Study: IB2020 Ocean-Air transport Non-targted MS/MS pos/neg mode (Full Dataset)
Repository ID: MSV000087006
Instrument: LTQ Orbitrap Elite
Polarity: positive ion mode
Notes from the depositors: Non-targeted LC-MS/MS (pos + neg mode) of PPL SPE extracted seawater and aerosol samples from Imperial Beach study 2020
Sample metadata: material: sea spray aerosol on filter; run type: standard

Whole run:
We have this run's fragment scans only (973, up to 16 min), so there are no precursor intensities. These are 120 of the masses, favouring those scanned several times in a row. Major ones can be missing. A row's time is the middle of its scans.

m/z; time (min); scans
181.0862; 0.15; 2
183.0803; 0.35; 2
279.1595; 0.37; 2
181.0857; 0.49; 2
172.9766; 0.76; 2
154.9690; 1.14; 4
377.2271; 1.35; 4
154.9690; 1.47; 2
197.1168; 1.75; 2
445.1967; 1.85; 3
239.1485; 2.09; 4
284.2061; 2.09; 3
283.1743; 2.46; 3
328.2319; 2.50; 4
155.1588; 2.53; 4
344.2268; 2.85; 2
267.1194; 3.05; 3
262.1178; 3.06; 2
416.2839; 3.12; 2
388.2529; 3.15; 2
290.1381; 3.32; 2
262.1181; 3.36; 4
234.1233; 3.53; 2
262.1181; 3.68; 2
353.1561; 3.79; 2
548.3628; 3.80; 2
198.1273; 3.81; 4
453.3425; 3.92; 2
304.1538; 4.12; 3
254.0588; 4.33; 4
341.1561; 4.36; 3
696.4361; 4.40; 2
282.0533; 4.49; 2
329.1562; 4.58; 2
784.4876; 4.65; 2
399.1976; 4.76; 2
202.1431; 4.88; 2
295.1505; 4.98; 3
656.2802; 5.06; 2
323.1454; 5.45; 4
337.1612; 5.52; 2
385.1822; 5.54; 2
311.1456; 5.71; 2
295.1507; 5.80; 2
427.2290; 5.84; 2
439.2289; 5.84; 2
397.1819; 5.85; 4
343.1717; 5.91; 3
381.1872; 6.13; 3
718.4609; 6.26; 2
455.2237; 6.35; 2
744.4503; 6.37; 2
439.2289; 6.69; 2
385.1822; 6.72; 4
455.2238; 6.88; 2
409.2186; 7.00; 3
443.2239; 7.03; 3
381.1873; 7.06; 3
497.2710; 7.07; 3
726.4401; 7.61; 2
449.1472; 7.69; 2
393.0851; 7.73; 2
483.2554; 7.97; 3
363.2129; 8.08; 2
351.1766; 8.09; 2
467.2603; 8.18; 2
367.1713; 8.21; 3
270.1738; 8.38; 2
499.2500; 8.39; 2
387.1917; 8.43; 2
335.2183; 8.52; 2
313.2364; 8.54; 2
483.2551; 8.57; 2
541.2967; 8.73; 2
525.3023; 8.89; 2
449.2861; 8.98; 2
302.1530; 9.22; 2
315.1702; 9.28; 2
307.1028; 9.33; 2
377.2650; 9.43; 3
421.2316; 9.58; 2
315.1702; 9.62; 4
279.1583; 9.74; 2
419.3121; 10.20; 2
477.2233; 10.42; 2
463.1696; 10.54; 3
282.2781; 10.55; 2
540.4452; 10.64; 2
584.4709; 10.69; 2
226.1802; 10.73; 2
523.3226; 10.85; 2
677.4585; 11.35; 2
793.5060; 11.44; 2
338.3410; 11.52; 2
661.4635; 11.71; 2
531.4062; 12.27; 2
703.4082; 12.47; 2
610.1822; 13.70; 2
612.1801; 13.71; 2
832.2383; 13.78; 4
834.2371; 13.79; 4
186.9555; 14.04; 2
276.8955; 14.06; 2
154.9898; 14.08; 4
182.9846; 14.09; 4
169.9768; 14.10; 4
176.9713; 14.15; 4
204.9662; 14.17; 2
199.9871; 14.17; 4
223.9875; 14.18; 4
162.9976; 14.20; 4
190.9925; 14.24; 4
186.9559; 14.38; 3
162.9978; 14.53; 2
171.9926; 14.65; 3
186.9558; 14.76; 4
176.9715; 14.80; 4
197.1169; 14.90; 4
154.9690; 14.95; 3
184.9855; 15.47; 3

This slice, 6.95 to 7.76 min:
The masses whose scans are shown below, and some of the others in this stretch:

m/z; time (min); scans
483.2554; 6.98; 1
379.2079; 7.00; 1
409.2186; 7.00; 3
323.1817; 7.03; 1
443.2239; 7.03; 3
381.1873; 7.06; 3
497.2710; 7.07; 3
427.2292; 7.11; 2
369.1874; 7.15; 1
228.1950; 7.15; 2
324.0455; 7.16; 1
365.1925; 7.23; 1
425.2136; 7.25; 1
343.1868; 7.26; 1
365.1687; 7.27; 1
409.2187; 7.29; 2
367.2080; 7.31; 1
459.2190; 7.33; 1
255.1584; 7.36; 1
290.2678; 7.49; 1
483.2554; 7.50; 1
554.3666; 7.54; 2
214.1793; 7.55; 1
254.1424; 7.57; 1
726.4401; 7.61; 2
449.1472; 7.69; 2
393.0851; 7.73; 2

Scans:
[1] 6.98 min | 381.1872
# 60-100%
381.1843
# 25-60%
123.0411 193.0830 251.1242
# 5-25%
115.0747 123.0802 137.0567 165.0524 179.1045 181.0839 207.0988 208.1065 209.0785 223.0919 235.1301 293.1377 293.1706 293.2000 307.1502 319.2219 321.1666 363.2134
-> Formula candidates: C18H30NaO7+, score 0.16. Losses from the precursor: C2H4O2 to 321.1666, C6H10O4 to 235.1301. By mass alone: 123.0802 C8H11O+, 115.0747 C6H11O2+.

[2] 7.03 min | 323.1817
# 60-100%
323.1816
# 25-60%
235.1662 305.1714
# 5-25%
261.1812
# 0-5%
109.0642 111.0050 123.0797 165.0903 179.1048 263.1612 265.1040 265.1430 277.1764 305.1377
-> Ion C16H28NaO5+, likely [M+Na]+ of C16H28O5; structure open.
Annotated peaks: 111.0050: C3H4NaO3+; 235.1662: C13H24NaO2+; 261.1812: C15H26NaO2+; 277.1764: C15H26NaO3+; 305.1714: C16H26NaO4+; 323.1816: C16H28NaO5+ precursor

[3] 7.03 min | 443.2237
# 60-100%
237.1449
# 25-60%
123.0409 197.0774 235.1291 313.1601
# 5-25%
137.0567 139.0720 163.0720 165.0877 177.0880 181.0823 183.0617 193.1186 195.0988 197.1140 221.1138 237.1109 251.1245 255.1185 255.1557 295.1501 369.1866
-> Ion C20H36NaO9+, likely [M+Na]+ of C20H36O9; structure open.
Annotated peaks: 123.0409: C5H8NaO2+; 137.0567: C6H10NaO2+; 139.0720: C6H12NaO2+; 163.0720: C8H12NaO2+; 165.0877: C8H14NaO2+; 177.0880: C9H14NaO2+; 181.0823: C8H14NaO3+; 183.0617: C7H12NaO4+; 193.1186: C10H18NaO2+; 195.0988: C9H16NaO3+; 197.0774: C8H14NaO4+; 197.1140: C9H18NaO3+; 221.1138: C11H18NaO3+; 235.1291: C12H20NaO3+; 237.1109: C13H17O4+; 237.1449: C12H22NaO3+; 251.1245: C12H20NaO4+; 255.1185: C11H20NaO5+; 255.1557: C12H24NaO4+; 295.1501: C14H24NaO5+; 313.1601: C14H26NaO6+; 369.1866: C17H30NaO7+

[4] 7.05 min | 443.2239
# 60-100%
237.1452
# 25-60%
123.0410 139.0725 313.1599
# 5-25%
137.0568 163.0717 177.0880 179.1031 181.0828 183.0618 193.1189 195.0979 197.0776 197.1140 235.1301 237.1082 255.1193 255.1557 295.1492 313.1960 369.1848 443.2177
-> Ion C20H36NaO9+, likely [M+Na]+ of C20H36O9; structure open.
Annotated peaks: 123.0410: C5H8NaO2+; 137.0568: C6H10NaO2+; 139.0725: C6H12NaO2+; 163.0717: C8H12NaO2+; 177.0880: C9H14NaO2+; 179.1031: C9H16NaO2+; 181.0828: C8H14NaO3+; 183.0618: C7H12NaO4+; 193.1189: C10H18NaO2+; 195.0979: C9H16NaO3+; 197.0776: C8H14NaO4+; 197.1140: C9H18NaO3+; 235.1301: C12H20NaO3+; 237.1082: C11H18NaO4+; 237.1452: C12H22NaO3+; 255.1193: C11H20NaO5+; 255.1557: C12H24NaO4+; 313.1599: C14H26NaO6+

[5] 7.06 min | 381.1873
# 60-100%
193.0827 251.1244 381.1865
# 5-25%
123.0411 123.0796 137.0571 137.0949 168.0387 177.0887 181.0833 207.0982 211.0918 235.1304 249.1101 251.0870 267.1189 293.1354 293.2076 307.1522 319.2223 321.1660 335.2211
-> Best ion formula, uncertain: C18H30NaO7+.
Annotated peaks: 123.0411: C5H8NaO2+; 123.0796: C8H11O+; 137.0571: C6H10NaO2+; 137.0949: C9H13O+; 177.0887: C9H14NaO2+; 181.0833: C8H14NaO3+; 193.0827: C9H14NaO3+; 207.0982: C10H16NaO3+; 235.1304: C12H20NaO3+; 251.0870: C11H16NaO5+; 251.1244: C12H20NaO4+; 267.1189: C12H20NaO5+; 293.1354: C14H22NaO5+; 293.2076: C16H30NaO3+; 307.1522: C17H23O5+; 321.1660: C16H26NaO5+; 381.1865: C18H30NaO7+ precursor

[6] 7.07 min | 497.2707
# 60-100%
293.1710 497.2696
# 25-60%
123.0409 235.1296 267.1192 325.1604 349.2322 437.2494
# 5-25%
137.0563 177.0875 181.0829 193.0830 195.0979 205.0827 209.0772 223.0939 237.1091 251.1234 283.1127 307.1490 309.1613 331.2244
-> Ion C24H42NaO9+, likely [M+Na]+ of C24H42O9; structure open.
Annotated peaks: 123.0409: C5H8NaO2+; 137.0563: C6H10NaO2+; 177.0875: C9H14NaO2+; 181.0829: C8H14NaO3+; 193.0830: C9H14NaO3+; 195.0979: C9H16NaO3+; 205.0827: C10H14NaO3+; 209.0772: C9H14NaO4+; 223.0939: C10H16NaO4+; 235.1296: C12H20NaO3+; 237.1091: C11H18NaO4+; 251.1234: C12H20NaO4+; 267.1192: C12H20NaO5+; 293.1710: C15H26NaO4+; 325.1604: C15H26NaO6+; 331.2244: C21H31O3+; 349.2322: C19H34NaO4+; 437.2494: C22H38NaO7+; 497.2696: C24H42NaO9+ precursor

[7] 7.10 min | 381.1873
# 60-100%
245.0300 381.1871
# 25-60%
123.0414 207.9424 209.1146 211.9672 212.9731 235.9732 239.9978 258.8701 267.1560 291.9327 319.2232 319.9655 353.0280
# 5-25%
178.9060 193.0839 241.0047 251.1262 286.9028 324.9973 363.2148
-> Best ion formula, uncertain: C18H30NaO7+. A better scan would help confirm this. Much of the strong signal is not assigned to this ion.

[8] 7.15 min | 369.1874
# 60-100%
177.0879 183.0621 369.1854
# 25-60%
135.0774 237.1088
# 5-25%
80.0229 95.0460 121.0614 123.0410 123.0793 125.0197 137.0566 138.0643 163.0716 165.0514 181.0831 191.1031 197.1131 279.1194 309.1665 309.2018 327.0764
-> Ion C17H30NaO7+, likely [M+Na]+ of C17H30O7; structure open.
Annotated peaks: 95.0460: C4H8NaO+; 121.0614: C6H10NaO+; 123.0410: C5H8NaO2+; 123.0793: C8H11O+; 125.0197: C4H6NaO3+; 135.0774: C7H12NaO+; 137.0566: C6H10NaO2+; 163.0716: C8H12NaO2+; 165.0514: C7H10NaO3+; 177.0879: C9H14NaO2+; 181.0831: C8H14NaO3+; 183.0621: C7H12NaO4+; 191.1031: C10H16NaO2+; 197.1131: C9H18NaO3+; 237.1088: C11H18NaO4+; 279.1194: C13H20NaO5+; 309.1665: C15H26NaO5+; 369.1854: C17H30NaO7+ precursor

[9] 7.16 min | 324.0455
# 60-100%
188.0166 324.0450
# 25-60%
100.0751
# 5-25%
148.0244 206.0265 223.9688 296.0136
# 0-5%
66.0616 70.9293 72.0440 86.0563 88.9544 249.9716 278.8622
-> Losses from the precursor: C2H4 to 296.0136. By mass alone: 100.0751 C5H10NO+.

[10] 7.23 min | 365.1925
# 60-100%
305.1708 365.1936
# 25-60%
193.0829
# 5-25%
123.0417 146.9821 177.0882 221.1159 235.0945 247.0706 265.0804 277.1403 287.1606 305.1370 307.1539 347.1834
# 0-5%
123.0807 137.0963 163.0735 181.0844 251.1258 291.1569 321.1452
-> Ion C18H30NaO6+, likely [M+Na]+ of C18H30O6; structure open.
Annotated peaks: 123.0417: C5H8NaO2+; 123.0807: C8H11O+; 137.0963: C9H13O+; 177.0882: C9H14NaO2+; 181.0844: C10H13O3+; 193.0829: C9H14NaO3+; 221.1159: C13H17O3+; 251.1258: C14H19O4+; 277.1403: C14H22NaO4+; 287.1606: C16H24NaO3+; 291.1569: C17H23O4+; 305.1708: C16H26NaO4+; 365.1936: C18H30NaO6+ precursor

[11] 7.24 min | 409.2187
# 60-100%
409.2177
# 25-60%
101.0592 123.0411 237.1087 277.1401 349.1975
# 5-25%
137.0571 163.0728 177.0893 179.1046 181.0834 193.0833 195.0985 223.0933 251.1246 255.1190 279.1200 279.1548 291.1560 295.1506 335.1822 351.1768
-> Ion C20H34NaO7+, likely [M+Na]+ of C20H34O7; structure open.
Annotated peaks: 101.0592: C5H9O2+; 123.0411: C5H8NaO2+; 137.0571: C6H10NaO2+; 163.0728: C8H12NaO2+; 177.0893: C11H13O2+; 181.0834: C8H14NaO3+; 193.0833: C9H14NaO3+; 195.0985: C9H16NaO3+; 223.0933: C10H16NaO4+; 237.1087: C11H18NaO4+; 251.1246: C12H20NaO4+; 255.1190: C11H20NaO5+; 277.1401: C14H22NaO4+; 279.1200: C13H20NaO5+; 279.1548: C14H24NaO4+; 291.1560: C15H24NaO4+; 295.1506: C14H24NaO5+; 335.1822: C17H28NaO5+; 349.1975: C18H30NaO5+; 351.1768: C17H28NaO6+; 409.2177: C20H34NaO7+ precursor

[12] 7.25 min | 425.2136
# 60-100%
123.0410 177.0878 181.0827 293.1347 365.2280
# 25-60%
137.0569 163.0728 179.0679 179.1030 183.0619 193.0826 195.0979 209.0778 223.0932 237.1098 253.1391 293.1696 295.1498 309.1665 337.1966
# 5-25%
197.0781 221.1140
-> Formula candidates: C20H34NaO8+, score 0.23.

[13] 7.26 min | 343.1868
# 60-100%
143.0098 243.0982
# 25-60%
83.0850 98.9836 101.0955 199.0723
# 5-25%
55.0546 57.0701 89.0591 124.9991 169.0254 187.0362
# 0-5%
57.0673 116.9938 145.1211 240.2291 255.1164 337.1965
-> [M+H]+ of C14H31O7P; best candidate, uncertain: bis(2-butoxyethyl) 2-hydroxyethyl phosphate, CCCCOCCOP(=O)(OCCO)OCCOCCCC. Likely class: Organic phosphoric acids and derivatives.
Candidates for C14H31O7P [M+H]+, with the chance of each: bis(2-butoxyethyl) 2-hydroxyethyl phosphate, CCCCOCCOP(=O)(OCCO)OCCOCCCC (0.62); CCCCOCCOCCOP(=O)(O)OCCOCCCC (in silico) (0.05); something else (0.33)
Annotated peaks: 55.0546: C4H7+; 57.0701: C4H9+; 83.0850: C6H11+; 89.0591: C4H9O2+; 98.9836: H4O4P+; 101.0955: C6H13O+; 124.9991: C2H6O4P+; 143.0098: C2H8O5P+; 145.1211: C8H17O2+; 169.0254: C4H10O5P+; 187.0362: C4H12O6P+; 199.0723: C6H16O5P+; 243.0982: C8H20O6P+

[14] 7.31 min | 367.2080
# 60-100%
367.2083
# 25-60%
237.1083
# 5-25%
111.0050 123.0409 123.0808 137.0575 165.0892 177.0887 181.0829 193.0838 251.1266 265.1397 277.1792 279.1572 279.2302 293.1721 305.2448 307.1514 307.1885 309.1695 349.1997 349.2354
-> Ion C18H32NaO6+, likely [M+Na]+ of C18H32O6; structure open.
Annotated peaks: 111.0050: C3H4NaO3+; 123.0409: C5H8NaO2+; 123.0808: C8H11O+; 137.0575: C6H10NaO2+; 177.0887: C9H14NaO2+; 181.0829: C8H14NaO3+; 237.1083: C11H18NaO4+; 265.1397: C13H22NaO4+; 277.1792: C17H25O3+; 279.1572: C16H23O4+; 293.1721: C15H26NaO4+; 307.1514: C15H24NaO5+; 307.1885: C18H27O4+; 367.2083: C18H32NaO6+ precursor

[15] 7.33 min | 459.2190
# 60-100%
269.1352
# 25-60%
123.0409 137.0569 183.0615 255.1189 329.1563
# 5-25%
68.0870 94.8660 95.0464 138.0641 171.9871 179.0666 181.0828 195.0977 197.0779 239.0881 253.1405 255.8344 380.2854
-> Best ion formula, uncertain: C20H36NaO10+.
Annotated peaks: 95.0464: C4H8NaO+; 123.0409: C5H8NaO2+; 137.0569: C6H10NaO2+; 179.0666: C8H12NaO3+; 181.0828: C8H14NaO3+; 183.0615: C7H12NaO4+; 195.0977: C9H16NaO3+; 197.0779: C8H14NaO4+; 239.0881: C10H16NaO5+; 253.1405: C12H22NaO4+; 255.1189: C11H20NaO5+; 269.1352: C12H22NaO5+; 329.1563: C14H26NaO7+

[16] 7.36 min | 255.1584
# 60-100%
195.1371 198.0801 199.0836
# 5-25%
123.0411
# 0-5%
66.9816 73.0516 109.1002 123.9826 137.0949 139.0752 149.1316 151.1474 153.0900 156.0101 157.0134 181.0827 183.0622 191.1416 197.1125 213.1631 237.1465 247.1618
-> Composition C14H23O4+; not identified further. A better scan would help confirm this.

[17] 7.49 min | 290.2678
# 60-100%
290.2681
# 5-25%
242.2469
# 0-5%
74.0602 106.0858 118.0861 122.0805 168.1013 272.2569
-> Ion C16H36NO3+, likely [M+H]+ of C16H35NO3; structure open. Likely class: Organonitrogen compounds.
Candidates for C16H35NO3 [M+H]+, with the chance of each: N,N-bis(2-hydroxyethyl)dodecan-1-amine oxide, CCCCCCCCCCCC[N+]([O-])(CCO)CCO (0.46); something else (0.54)
Annotated peaks: 74.0602: C3H8NO+; 106.0858: C4H12NO2+; 118.0861: C5H12NO2+; 122.0805: C4H12NO3+; 242.2469: C15H32NO+; 272.2569: C16H34NO2+; 290.2681: C16H36NO3+ precursor

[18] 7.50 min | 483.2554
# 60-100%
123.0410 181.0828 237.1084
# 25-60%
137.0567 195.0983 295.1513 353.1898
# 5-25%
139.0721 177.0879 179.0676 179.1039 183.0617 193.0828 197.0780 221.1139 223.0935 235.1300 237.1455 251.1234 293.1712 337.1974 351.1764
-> Formula candidates: C23H40NaO9+, score 0.25. Losses from the precursor: C6H10O4 to 337.1974.

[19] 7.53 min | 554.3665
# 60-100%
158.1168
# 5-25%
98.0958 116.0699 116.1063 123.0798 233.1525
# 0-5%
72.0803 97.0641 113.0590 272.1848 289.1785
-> Composition C30H52NO8+; not identified further. Likely class: Organooxygen compounds.
Annotated peaks: 97.0641: C6H9O+; 98.0958: C6H12N+; 113.0590: C6H9O2+; 116.0699: C5H10NO2+; 116.1063: C6H14NO+; 123.0798: C8H11O+; 158.1168: C8H16NO2+; 233.1525: C15H21O2+

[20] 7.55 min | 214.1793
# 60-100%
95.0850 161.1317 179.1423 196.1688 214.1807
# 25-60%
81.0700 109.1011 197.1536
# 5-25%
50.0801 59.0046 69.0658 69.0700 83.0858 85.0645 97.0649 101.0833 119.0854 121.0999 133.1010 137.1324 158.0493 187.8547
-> Composition C12H24NO2+; not identified further.
Annotated peaks: 69.0700: C5H9+; 81.0700: C6H9+; 83.0858: C6H11+; 85.0645: C5H9O+; 95.0850: C7H11+; 97.0649: C6H9O+; 109.1011: C8H13+; 119.0854: C9H11+; 121.0999: C9H13+; 133.1010: C10H13+; 137.1324: C10H17+; 161.1317: C12H17+; 179.1423: C12H19O+; 196.1688: C12H22NO+; 197.1536: C12H21O2+; 214.1807: C12H24NO2+ precursor

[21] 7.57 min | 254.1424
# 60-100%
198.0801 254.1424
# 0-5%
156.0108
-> [M+H]+ of C11H19N5S, probably Irgarol, CSc1nc(NC2CC2)nc(NC(C)(C)C)n1. Likely class: Triazines.
Candidates for C11H19N5S [M+H]+, with the chance of each: Irgarol, CSc1nc(NC2CC2)nc(NC(C)(C)C)n1 (0.79); something else (0.21)
Annotated peaks: 198.0801: C7H12N5S+; 254.1424: C11H20N5S+ precursor

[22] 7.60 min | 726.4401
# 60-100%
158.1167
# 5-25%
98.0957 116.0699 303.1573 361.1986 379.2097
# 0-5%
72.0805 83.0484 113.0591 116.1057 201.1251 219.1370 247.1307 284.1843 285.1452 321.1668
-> Composition C38H64NO12+; not identified further. Likely class: Organooxygen compounds.
Annotated peaks: 98.0957: C6H12N+; 116.0699: C5H10NO2+; 158.1167: C8H16NO2+; 219.1370: C14H19O2+; 303.1573: C18H23O4+; 361.1986: C21H29O5+; 379.2097: C21H31O6+

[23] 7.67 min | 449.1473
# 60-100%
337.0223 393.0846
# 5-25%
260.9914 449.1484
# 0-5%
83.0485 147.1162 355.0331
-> [M+H]+ of C19H30O8P2; best candidate, uncertain: CC(C)(C)c1ccc(OP2(=O)OCC3(COP(=O)(O)OC3)CO2)c(C(C)(C)C)c1.
Candidates for C19H30O8P2 [M+H]+, with the chance of each: CC(C)(C)c1ccc(OP2(=O)OCC3(COP(=O)(O)OC3)CO2)c(C(C)(C)C)c1 (0.51); something else (0.49)
Annotated peaks: 260.9914: C5H11O8P2+; 337.0223: C11H15O8P2+; 393.0846: C15H23O8P2+; 449.1484: C19H31O8P2+ precursor

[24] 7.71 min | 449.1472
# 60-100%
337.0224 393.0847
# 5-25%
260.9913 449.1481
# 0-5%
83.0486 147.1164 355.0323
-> [M+H]+ of C19H30O8P2; best candidate, uncertain: CC(C)(C)c1ccc(OP2(=O)OCC3(COP(=O)(O)OC3)CO2)c(C(C)(C)C)c1.
Candidates for C19H30O8P2 [M+H]+, with the chance of each: CC(C)(C)c1ccc(OP2(=O)OCC3(COP(=O)(O)OC3)CO2)c(C(C)(C)C)c1 (0.51); something else (0.49)
Annotated peaks: 260.9913: C5H11O8P2+; 337.0224: C11H15O8P2+; 393.0847: C15H23O8P2+; 449.1481: C19H31O8P2+ precursor

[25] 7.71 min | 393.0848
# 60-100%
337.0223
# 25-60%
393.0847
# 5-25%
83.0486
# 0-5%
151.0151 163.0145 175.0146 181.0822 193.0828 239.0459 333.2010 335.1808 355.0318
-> Losses from the precursor: C4H8 to 337.0223. By mass alone: 83.0486 C5H7O+.

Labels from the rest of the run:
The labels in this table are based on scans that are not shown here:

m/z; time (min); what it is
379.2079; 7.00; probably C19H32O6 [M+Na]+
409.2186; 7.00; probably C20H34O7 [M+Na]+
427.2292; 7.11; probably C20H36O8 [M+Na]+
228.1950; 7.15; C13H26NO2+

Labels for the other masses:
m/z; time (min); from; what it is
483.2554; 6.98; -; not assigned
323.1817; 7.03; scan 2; probably C16H28O5 [M+Na]+
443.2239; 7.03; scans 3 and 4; probably C20H36O9 [M+Na]+
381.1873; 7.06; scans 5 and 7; tentatively C18H30NaO7+
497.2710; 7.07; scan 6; probably C24H42O9 [M+Na]+
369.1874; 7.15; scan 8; probably C17H30O7 [M+Na]+
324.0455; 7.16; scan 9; not assigned
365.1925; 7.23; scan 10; probably C18H30O6 [M+Na]+
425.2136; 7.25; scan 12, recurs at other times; not assigned (perhaps background, or a peak's tail)
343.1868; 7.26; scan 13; tentatively bis(2-butoxyethyl) 2-hydroxyethyl phosphate, C14H31O7P [M+H]+, usually a lab contaminant
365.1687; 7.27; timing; probably [M+Na]+ of the molecule that gives 343.1868 (tentatively bis(2-butoxyethyl) 2-hydroxyethyl phosphate), usually a lab contaminant
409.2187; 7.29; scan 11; probably C20H34O7 [M+Na]+
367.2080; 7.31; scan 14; probably C18H32O6 [M+Na]+
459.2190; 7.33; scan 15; tentatively C20H36NaO10+
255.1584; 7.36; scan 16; probably C14H23O4+
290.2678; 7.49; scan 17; probably C16H35NO3 [M+H]+
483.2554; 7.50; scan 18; not assigned
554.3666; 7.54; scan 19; C30H52NO8+
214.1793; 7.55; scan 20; C12H24NO2+
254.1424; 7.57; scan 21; likely Irgarol, C11H19N5S [M+H]+
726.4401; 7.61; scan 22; C38H64NO12+
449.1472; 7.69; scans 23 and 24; tentatively CC(C)(C)c1ccc(OP2(=O)OCC3(COP(=O)(O)OC3)CO2)c(C(C)(C)C)c1, C19H30O8P2 [M+H]+, usually a lab contaminant
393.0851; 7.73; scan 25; not assigned

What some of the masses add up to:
- At 7.26 min, 2 masses probably come from one molecule, tentatively bis(2-butoxyethyl) 2-hydroxyethyl phosphate (C14H31O7P), usually a lab contaminant: 343.1868 [M+H]+ and 365.1687 [M+Na]+.